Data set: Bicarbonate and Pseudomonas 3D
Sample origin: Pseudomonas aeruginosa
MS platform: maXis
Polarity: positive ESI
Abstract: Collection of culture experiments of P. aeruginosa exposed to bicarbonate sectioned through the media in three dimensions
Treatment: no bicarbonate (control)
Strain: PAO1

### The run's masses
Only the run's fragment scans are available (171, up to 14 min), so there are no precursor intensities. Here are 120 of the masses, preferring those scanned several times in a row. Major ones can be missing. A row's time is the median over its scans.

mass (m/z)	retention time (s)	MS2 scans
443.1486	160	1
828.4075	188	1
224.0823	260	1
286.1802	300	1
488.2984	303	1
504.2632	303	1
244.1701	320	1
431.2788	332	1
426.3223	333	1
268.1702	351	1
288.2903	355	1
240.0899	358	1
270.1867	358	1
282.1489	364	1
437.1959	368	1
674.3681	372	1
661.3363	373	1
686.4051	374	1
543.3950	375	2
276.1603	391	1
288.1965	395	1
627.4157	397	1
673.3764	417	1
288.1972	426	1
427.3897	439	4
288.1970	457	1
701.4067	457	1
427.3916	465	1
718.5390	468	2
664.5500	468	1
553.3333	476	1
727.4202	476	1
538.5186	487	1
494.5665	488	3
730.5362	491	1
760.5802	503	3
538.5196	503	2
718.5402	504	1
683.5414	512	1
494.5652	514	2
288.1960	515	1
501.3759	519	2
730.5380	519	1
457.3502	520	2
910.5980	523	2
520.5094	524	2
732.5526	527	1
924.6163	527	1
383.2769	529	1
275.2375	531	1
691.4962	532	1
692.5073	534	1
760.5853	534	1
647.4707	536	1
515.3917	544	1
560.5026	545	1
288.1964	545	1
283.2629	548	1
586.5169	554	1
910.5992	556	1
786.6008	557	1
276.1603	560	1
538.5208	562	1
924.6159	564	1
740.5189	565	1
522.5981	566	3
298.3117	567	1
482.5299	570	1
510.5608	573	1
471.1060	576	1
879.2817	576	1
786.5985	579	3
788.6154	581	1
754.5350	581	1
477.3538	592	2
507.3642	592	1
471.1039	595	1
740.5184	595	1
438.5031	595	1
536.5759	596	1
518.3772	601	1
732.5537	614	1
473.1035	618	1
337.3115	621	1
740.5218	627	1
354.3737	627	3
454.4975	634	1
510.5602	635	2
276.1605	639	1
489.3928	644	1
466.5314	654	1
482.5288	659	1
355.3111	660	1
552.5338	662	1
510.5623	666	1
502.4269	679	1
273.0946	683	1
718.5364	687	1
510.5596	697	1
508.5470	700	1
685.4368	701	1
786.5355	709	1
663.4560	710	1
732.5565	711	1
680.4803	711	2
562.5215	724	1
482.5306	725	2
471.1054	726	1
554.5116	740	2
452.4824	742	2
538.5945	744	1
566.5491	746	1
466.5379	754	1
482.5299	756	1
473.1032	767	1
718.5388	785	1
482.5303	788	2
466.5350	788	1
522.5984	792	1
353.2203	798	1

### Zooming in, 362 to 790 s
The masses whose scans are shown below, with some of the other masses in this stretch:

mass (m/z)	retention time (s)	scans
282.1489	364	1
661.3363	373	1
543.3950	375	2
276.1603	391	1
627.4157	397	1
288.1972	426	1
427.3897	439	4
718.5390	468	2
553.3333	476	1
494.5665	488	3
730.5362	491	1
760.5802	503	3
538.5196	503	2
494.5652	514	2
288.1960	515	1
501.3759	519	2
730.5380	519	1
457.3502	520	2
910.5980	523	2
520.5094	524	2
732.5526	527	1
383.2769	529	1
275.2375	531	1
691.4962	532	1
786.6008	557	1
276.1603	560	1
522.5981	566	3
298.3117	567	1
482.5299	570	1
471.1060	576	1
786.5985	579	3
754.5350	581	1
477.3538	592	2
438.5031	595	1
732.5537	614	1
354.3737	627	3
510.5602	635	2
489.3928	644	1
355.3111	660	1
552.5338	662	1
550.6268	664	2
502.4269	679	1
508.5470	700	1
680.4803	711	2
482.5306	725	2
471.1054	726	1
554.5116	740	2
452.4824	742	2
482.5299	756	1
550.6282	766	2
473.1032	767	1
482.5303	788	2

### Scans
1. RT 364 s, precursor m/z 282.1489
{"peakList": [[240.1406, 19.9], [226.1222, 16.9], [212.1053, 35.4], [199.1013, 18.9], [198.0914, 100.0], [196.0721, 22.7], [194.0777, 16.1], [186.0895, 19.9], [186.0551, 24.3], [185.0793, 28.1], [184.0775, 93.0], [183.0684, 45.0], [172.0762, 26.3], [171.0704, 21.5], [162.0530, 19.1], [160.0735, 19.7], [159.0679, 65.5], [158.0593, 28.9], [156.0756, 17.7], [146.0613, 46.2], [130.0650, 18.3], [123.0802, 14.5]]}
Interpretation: Ion C18H20NO2+, likely [M+H]+ of C18H19NO2; structure open.

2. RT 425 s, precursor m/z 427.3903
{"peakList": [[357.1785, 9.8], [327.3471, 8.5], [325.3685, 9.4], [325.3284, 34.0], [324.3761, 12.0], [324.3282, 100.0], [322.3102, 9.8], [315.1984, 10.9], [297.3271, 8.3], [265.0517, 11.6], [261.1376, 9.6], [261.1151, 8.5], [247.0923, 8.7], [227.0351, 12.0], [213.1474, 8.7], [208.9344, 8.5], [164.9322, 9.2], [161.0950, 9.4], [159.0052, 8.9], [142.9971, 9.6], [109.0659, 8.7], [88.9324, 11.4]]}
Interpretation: Ion formula probably C25H51N2O3+.

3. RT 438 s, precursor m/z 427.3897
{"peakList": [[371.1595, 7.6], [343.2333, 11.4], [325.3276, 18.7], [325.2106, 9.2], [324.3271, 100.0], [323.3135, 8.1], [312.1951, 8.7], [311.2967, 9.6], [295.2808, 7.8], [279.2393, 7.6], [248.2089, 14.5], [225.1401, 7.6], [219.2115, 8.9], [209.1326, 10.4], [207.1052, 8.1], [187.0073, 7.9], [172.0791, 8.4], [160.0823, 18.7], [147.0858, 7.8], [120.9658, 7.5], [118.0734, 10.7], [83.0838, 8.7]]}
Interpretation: Ion formula probably C25H51N2O3+. A better scan would help confirm this.
Possible structures for C25H50N2O3 [M+H]+ (probability): carboxymethyl-dimethyl-[3-(octadecanoylamino)propyl]azanium, CCCCCCCCCCCCCCCCCC(=O)NCCC[N+](C)(C)CC(=O)[O-] 24% | CC(C)CCCCCCCCCCCCCCC(=O)NCCC[N+](C)(C)CC(=O)[O-] 3% | none of these 73%
Peak formulas, by exact mass: 219.2115 = C16H27+ | 324.3271 = C21H42NO+ (C4H9NO2 lost)

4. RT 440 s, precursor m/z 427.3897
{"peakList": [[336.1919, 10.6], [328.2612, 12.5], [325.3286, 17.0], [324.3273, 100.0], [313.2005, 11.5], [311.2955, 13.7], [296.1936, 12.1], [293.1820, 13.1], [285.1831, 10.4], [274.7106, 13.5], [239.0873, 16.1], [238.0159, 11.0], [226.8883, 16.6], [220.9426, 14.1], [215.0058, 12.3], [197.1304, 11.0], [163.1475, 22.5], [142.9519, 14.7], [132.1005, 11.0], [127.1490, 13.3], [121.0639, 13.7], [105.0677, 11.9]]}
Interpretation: Composition C25H51N2O3+; not identified further. A better scan would help confirm this. Some main peaks are unassigned, so the spectrum may be mixed.

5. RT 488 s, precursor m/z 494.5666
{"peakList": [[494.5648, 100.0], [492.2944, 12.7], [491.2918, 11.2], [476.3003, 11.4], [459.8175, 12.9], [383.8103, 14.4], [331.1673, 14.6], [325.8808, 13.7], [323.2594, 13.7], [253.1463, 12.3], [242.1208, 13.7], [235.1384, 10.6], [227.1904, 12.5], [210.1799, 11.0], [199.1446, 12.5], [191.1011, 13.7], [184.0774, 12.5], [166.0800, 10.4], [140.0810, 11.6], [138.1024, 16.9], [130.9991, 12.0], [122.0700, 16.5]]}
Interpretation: Ion formula probably C34H72N+. A better scan would help confirm this. Some main peaks are unassigned, so the spectrum may be mixed.

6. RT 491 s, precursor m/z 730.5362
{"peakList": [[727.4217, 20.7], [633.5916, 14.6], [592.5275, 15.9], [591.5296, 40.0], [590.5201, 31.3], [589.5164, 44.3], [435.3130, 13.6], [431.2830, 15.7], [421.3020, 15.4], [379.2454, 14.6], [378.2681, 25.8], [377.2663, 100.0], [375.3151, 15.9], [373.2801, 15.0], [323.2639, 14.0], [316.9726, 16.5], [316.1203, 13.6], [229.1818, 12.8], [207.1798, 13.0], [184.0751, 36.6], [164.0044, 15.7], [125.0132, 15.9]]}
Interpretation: Ion formula probably C40H77NO8P+. Class: Glycerophospholipids.
Peak formulas, by exact mass: 184.0751 = C12H10NO+ | 229.1818 = C16H23N+• | 316.1203 = C18H21O3P+• | 377.2663 = C23H37O4+ | 379.2454 = C22H35O5+ | 435.3130 = C26H43O5+ | 589.5164 = C38H69O4+ (C2H8NO4P lost) | 592.5275 = C37H70NO4+ (C3H7O4P lost)

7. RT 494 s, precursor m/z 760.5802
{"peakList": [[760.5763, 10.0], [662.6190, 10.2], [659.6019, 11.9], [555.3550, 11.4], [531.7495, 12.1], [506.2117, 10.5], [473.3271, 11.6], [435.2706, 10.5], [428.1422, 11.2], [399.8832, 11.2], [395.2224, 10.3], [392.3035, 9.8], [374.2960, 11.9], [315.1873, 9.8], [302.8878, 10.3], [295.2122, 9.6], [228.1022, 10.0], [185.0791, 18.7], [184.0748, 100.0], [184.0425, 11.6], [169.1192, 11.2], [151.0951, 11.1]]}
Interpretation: Tentatively the lipid PC 34:1 (C42H82NO8P, [M+H]+). A better scan would help confirm this.
Peak formulas, by exact mass: 151.0951 = C6H15O4+ | 184.0748 = C12H10NO+ | 228.1022 = C14H14NO2+ | 760.5763 = C42H83NO8P+ precursor

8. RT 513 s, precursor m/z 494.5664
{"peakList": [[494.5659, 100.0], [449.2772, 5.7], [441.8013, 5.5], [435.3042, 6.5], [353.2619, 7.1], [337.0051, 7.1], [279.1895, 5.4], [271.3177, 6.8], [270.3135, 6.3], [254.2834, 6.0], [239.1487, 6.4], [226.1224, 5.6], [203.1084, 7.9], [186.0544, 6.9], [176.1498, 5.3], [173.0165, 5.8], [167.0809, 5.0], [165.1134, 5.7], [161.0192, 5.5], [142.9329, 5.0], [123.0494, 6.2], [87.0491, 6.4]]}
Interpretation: Ion formula probably C34H72N+.

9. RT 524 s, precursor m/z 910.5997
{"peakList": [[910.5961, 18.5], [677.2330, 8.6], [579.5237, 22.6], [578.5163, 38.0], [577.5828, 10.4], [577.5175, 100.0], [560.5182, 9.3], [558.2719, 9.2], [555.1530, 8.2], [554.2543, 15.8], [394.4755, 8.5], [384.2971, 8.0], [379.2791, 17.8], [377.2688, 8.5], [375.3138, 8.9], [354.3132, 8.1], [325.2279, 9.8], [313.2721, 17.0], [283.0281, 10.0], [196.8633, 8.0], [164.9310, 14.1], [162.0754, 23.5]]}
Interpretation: Ion formula probably C46H89NO14P+.
Possible structures for C46H88NO14P [M+H]+ (probability): CCCCCCC=CCCCCCCCCCC(=O)OCC(COP(=O)(O)OCC(CO)OC1OC(CO)C(O)C(O)C1N)OC(=O)CCCCCCCCCCCCCCC 19% | none of these 81%
Peak formulas, by exact mass: 162.0754 = C6H12NO4+ | 313.2721 = C19H37O3+ | 354.3132 = C25H40N+ | 377.2688 = C23H37O4+ | 554.2543 = C20H45NO14P+ | 560.5182 = C33H71NO3P+ | 577.5175 = C37H69O4+ | 578.5163 = C36H68NO4+ | 910.5961 = C46H89NO14P+ precursor

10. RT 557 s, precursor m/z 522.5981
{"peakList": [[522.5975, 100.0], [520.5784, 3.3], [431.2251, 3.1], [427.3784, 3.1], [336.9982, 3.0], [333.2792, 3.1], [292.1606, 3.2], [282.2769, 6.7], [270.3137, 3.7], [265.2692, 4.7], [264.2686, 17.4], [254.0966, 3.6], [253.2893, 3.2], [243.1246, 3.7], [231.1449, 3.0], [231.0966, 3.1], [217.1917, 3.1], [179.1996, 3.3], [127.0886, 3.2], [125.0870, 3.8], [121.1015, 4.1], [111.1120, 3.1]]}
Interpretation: Ion formula probably C36H76N+.

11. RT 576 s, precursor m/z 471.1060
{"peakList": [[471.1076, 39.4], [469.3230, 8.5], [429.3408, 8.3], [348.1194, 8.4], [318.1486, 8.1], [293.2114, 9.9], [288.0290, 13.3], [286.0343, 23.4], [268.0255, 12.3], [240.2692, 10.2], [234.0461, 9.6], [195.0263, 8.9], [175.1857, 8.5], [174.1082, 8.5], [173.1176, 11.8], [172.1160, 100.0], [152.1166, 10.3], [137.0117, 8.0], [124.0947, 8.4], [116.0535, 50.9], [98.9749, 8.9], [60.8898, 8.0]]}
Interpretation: Ranked ion formulas (unconfirmed): C19H23N2O10S+ 0.08. Precursor loses C8H13NO5 to 268.0255.

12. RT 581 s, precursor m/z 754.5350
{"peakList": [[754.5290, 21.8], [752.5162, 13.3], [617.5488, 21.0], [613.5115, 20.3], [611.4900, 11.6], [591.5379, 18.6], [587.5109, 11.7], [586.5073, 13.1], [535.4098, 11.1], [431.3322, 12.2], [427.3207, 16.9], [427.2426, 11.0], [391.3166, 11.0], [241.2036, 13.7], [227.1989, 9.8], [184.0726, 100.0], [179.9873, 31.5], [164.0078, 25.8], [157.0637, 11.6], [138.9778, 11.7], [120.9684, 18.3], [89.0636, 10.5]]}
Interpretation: Ion formula probably C42H77NO8P+.
Peak formulas, by exact mass: 120.9684 = C2H2O4P+ | 138.9778 = C2H4O5P+ | 157.0637 = C11H9O+ | 184.0726 = C5H15NO4P+ | 227.1989 = C14H27O2+ | 427.2426 = C19H40O8P+ | 535.4098 = C29H60O6P+ | 617.5488 = C40H73O4+ (C2H4NO4P lost) | 754.5290 = C42H77NO8P+ precursor

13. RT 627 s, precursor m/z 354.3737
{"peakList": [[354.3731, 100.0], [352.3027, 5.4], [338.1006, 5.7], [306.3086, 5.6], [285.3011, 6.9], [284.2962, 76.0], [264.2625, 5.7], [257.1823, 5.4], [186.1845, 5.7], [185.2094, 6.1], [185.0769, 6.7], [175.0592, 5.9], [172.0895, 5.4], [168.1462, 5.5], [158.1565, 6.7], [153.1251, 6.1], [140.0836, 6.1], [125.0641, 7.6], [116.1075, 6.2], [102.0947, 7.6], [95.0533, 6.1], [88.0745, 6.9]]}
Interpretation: Ion C23H48NO+, likely [M+H]+ of C23H47NO; structure open. Class: Fatty Acyls.
Possible structures for C23H47NO [M+H]+ (probability): amylamine-C18:0, CCCCCCCCCCCCCCCCCC(=O)NCCCCC 7% | N-(3-methylbutyl)octadecanamide, CCCCCCCCCCCCCCCCCC(=O)NCCC(C)C 7% | none of these 86%
Peak formulas, by exact mass: 88.0745 = C4H10NO+ | 116.1075 = C6H14NO+ | 186.1845 = C11H24NO+ (C12H24 lost) | 284.2962 = C18H38NO+ (C5H10 lost) | 354.3731 = C23H48NO+ precursor

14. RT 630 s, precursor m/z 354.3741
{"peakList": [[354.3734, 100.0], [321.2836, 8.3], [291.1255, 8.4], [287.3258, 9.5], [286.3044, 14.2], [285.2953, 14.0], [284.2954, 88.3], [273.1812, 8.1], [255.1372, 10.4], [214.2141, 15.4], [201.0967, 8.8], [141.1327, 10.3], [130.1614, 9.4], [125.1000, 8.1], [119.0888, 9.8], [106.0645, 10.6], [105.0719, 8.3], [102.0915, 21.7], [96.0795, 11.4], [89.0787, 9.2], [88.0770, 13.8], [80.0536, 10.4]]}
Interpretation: Ion C23H48NO+, likely [M+H]+ of C23H47NO; structure open.

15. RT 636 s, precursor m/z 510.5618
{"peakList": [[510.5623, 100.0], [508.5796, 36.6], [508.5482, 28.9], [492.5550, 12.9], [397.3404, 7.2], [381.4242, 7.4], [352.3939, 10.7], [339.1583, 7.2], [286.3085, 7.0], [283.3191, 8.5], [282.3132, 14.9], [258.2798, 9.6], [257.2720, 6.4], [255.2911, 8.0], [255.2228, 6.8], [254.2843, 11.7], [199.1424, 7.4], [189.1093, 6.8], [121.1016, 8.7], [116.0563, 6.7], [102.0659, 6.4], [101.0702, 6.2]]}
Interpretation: Composition C34H72NO+; not identified further. A better scan would help confirm this.

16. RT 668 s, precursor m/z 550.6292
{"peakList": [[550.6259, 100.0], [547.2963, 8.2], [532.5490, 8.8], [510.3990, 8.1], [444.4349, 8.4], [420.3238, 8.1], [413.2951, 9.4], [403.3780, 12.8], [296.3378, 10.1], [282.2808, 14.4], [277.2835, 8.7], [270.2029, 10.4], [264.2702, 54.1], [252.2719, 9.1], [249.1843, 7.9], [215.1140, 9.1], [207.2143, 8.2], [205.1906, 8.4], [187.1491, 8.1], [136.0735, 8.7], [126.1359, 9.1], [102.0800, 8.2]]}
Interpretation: Ion formula probably C38H80N+.

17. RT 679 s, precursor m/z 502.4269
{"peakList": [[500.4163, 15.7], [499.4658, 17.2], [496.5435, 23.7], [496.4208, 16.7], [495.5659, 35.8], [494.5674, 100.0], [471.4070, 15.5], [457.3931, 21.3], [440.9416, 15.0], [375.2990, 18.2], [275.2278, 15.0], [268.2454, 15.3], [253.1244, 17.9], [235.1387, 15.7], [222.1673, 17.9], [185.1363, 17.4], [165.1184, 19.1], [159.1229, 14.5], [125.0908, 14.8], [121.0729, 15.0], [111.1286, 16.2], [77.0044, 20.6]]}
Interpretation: Small ions: 159.1229 C6H15N4O+.

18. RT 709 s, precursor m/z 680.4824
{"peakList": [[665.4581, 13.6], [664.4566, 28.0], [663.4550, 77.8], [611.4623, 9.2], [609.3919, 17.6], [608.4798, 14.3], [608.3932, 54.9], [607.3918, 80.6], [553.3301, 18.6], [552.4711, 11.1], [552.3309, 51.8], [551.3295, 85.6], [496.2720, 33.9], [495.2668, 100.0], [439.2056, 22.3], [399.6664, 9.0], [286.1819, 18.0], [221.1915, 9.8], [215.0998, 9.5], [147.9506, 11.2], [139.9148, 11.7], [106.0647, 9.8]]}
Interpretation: [M+NH4]+ of C42H63O4P; probably Tris(2,4-di-tert-butylphenyl)phosphate, CC(C)(C)c1ccc(OP(=O)(Oc2ccc(C(C)(C)C)cc2C(C)(C)C)Oc2ccc(C(C)(C)C)cc2C(C)(C)C)c(C(C)(C)C)c1 or a near isomer. Class: Organic phosphoric acids and derivatives.
Possible structures for C42H63O4P [M+NH4]+ (probability): Tris(2,4-di-tert-butylphenyl)phosphate, CC(C)(C)c1ccc(OP(=O)(Oc2ccc(C(C)(C)C)cc2C(C)(C)C)Oc2ccc(C(C)(C)C)cc2C(C)(C)C)c(C(C)(C)C)c1 44% | none of these 56%
Peak formulas, by exact mass: 439.2056 = C26H32O4P+ | 495.2668 = C30H40O4P+ (C12H27N lost) | 551.3295 = C34H48O4P+ (C8H19N lost) | 553.3301 = C33H48NO4P+• | 607.3918 = C38H56O4P+ (C4H11N lost) | 608.3932 = C38H57O4P+• | 609.3919 = C37H56NO4P+• | 663.4550 = C42H64O4P+ (NH3 lost)

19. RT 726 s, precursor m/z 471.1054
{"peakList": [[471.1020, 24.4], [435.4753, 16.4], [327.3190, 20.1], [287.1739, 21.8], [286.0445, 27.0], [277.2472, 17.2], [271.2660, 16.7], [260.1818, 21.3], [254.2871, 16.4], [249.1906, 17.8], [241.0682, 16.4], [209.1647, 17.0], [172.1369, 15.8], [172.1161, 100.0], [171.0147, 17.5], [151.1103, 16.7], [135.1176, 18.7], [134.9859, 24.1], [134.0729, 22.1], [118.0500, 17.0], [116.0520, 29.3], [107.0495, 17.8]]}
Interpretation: Ranked ion formulas (unconfirmed): C19H23N2O10S+ 0.08. Small ions: 135.1176 C10H15+, 118.0500 C4H8NO3+.

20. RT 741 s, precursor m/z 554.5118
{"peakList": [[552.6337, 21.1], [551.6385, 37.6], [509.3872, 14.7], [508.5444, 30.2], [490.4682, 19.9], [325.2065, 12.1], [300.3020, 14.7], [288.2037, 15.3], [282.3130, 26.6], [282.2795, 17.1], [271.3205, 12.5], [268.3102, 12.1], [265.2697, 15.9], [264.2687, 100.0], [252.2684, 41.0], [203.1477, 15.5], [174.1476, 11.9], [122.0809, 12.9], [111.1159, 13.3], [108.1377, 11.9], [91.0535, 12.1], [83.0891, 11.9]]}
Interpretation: Composition C34H68NO4+; not identified further. A better scan would help confirm this.

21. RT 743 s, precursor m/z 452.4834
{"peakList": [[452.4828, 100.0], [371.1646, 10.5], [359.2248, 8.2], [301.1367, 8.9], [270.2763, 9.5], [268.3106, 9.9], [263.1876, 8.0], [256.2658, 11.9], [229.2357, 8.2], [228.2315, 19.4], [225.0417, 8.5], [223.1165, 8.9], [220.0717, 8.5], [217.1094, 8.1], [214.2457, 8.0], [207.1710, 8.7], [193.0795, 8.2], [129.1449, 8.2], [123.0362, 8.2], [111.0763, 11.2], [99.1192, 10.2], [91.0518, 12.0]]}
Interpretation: Ion formula probably C30H62NO+.

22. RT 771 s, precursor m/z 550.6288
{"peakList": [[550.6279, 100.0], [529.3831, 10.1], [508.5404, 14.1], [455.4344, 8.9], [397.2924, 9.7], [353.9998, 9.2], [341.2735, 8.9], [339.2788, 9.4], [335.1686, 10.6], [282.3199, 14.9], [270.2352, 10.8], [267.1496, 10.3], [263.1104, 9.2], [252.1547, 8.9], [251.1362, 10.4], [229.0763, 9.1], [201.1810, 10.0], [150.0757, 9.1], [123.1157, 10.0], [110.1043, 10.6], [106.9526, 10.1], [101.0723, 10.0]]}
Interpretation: Ion formula probably C38H80N+.

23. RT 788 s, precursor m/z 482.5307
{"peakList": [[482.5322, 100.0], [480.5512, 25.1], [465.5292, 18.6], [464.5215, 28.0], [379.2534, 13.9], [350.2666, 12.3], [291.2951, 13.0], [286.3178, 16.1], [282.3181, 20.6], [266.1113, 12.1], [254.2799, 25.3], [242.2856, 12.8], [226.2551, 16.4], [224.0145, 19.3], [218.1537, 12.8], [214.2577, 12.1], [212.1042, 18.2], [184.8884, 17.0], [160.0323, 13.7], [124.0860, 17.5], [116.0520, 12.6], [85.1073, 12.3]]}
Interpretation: Ion formula probably C32H68NO+. A better scan would help confirm this. Some main peaks are unassigned, so the spectrum may be mixed.

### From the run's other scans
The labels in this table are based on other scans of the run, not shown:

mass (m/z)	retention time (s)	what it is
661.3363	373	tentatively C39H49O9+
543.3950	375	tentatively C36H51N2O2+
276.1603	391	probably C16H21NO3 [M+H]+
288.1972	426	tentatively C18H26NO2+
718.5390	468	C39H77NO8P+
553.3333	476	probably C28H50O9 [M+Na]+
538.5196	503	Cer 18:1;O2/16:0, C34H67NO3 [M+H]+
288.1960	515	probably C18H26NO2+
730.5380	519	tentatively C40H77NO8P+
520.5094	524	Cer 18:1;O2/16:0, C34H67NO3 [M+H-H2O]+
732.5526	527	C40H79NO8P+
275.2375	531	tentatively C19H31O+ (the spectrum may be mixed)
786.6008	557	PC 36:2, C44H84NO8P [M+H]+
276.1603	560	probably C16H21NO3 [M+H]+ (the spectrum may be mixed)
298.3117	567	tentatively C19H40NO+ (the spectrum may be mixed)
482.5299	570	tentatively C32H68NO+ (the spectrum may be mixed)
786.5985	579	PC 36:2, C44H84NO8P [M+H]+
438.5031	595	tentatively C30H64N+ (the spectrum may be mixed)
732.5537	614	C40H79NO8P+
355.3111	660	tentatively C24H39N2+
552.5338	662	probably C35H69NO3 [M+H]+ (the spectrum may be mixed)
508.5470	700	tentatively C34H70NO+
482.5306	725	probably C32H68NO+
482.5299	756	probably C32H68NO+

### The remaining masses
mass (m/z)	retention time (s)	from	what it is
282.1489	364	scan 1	probably C18H19NO2 [M+H]+
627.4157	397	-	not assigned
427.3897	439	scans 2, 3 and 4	tentatively C25H51N2O3+
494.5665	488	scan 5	tentatively C34H72N+ (the spectrum may be mixed)
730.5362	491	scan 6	tentatively C40H77NO8P+
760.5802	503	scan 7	tentatively PC 34:1, C42H82NO8P [M+H]+
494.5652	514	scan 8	tentatively C34H72N+
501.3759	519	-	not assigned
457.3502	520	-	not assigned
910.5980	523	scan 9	tentatively C46H89NO14P+
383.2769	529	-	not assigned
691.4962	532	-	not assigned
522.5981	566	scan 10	tentatively C36H76N+
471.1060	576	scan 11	not assigned
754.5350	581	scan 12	tentatively C42H77NO8P+
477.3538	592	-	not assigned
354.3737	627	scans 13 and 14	probably C23H47NO [M+H]+
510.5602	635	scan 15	probably C34H72NO+
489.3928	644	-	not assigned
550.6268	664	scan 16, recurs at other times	tentatively C38H80N+ (perhaps background, or a peak's tail)
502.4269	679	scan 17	not assigned
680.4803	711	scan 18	likely Tris(2,4-di-tert-butylphenyl)phosphate or an isomer, C42H63O4P [M+NH4]+, usually a lab contaminant
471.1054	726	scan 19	not assigned
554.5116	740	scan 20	probably C34H68NO4+
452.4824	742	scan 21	tentatively C30H62NO+
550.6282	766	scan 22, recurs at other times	tentatively C38H80N+ (perhaps background, or a peak's tail)
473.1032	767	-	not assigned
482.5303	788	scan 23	tentatively C32H68NO+ (the spectrum may be mixed)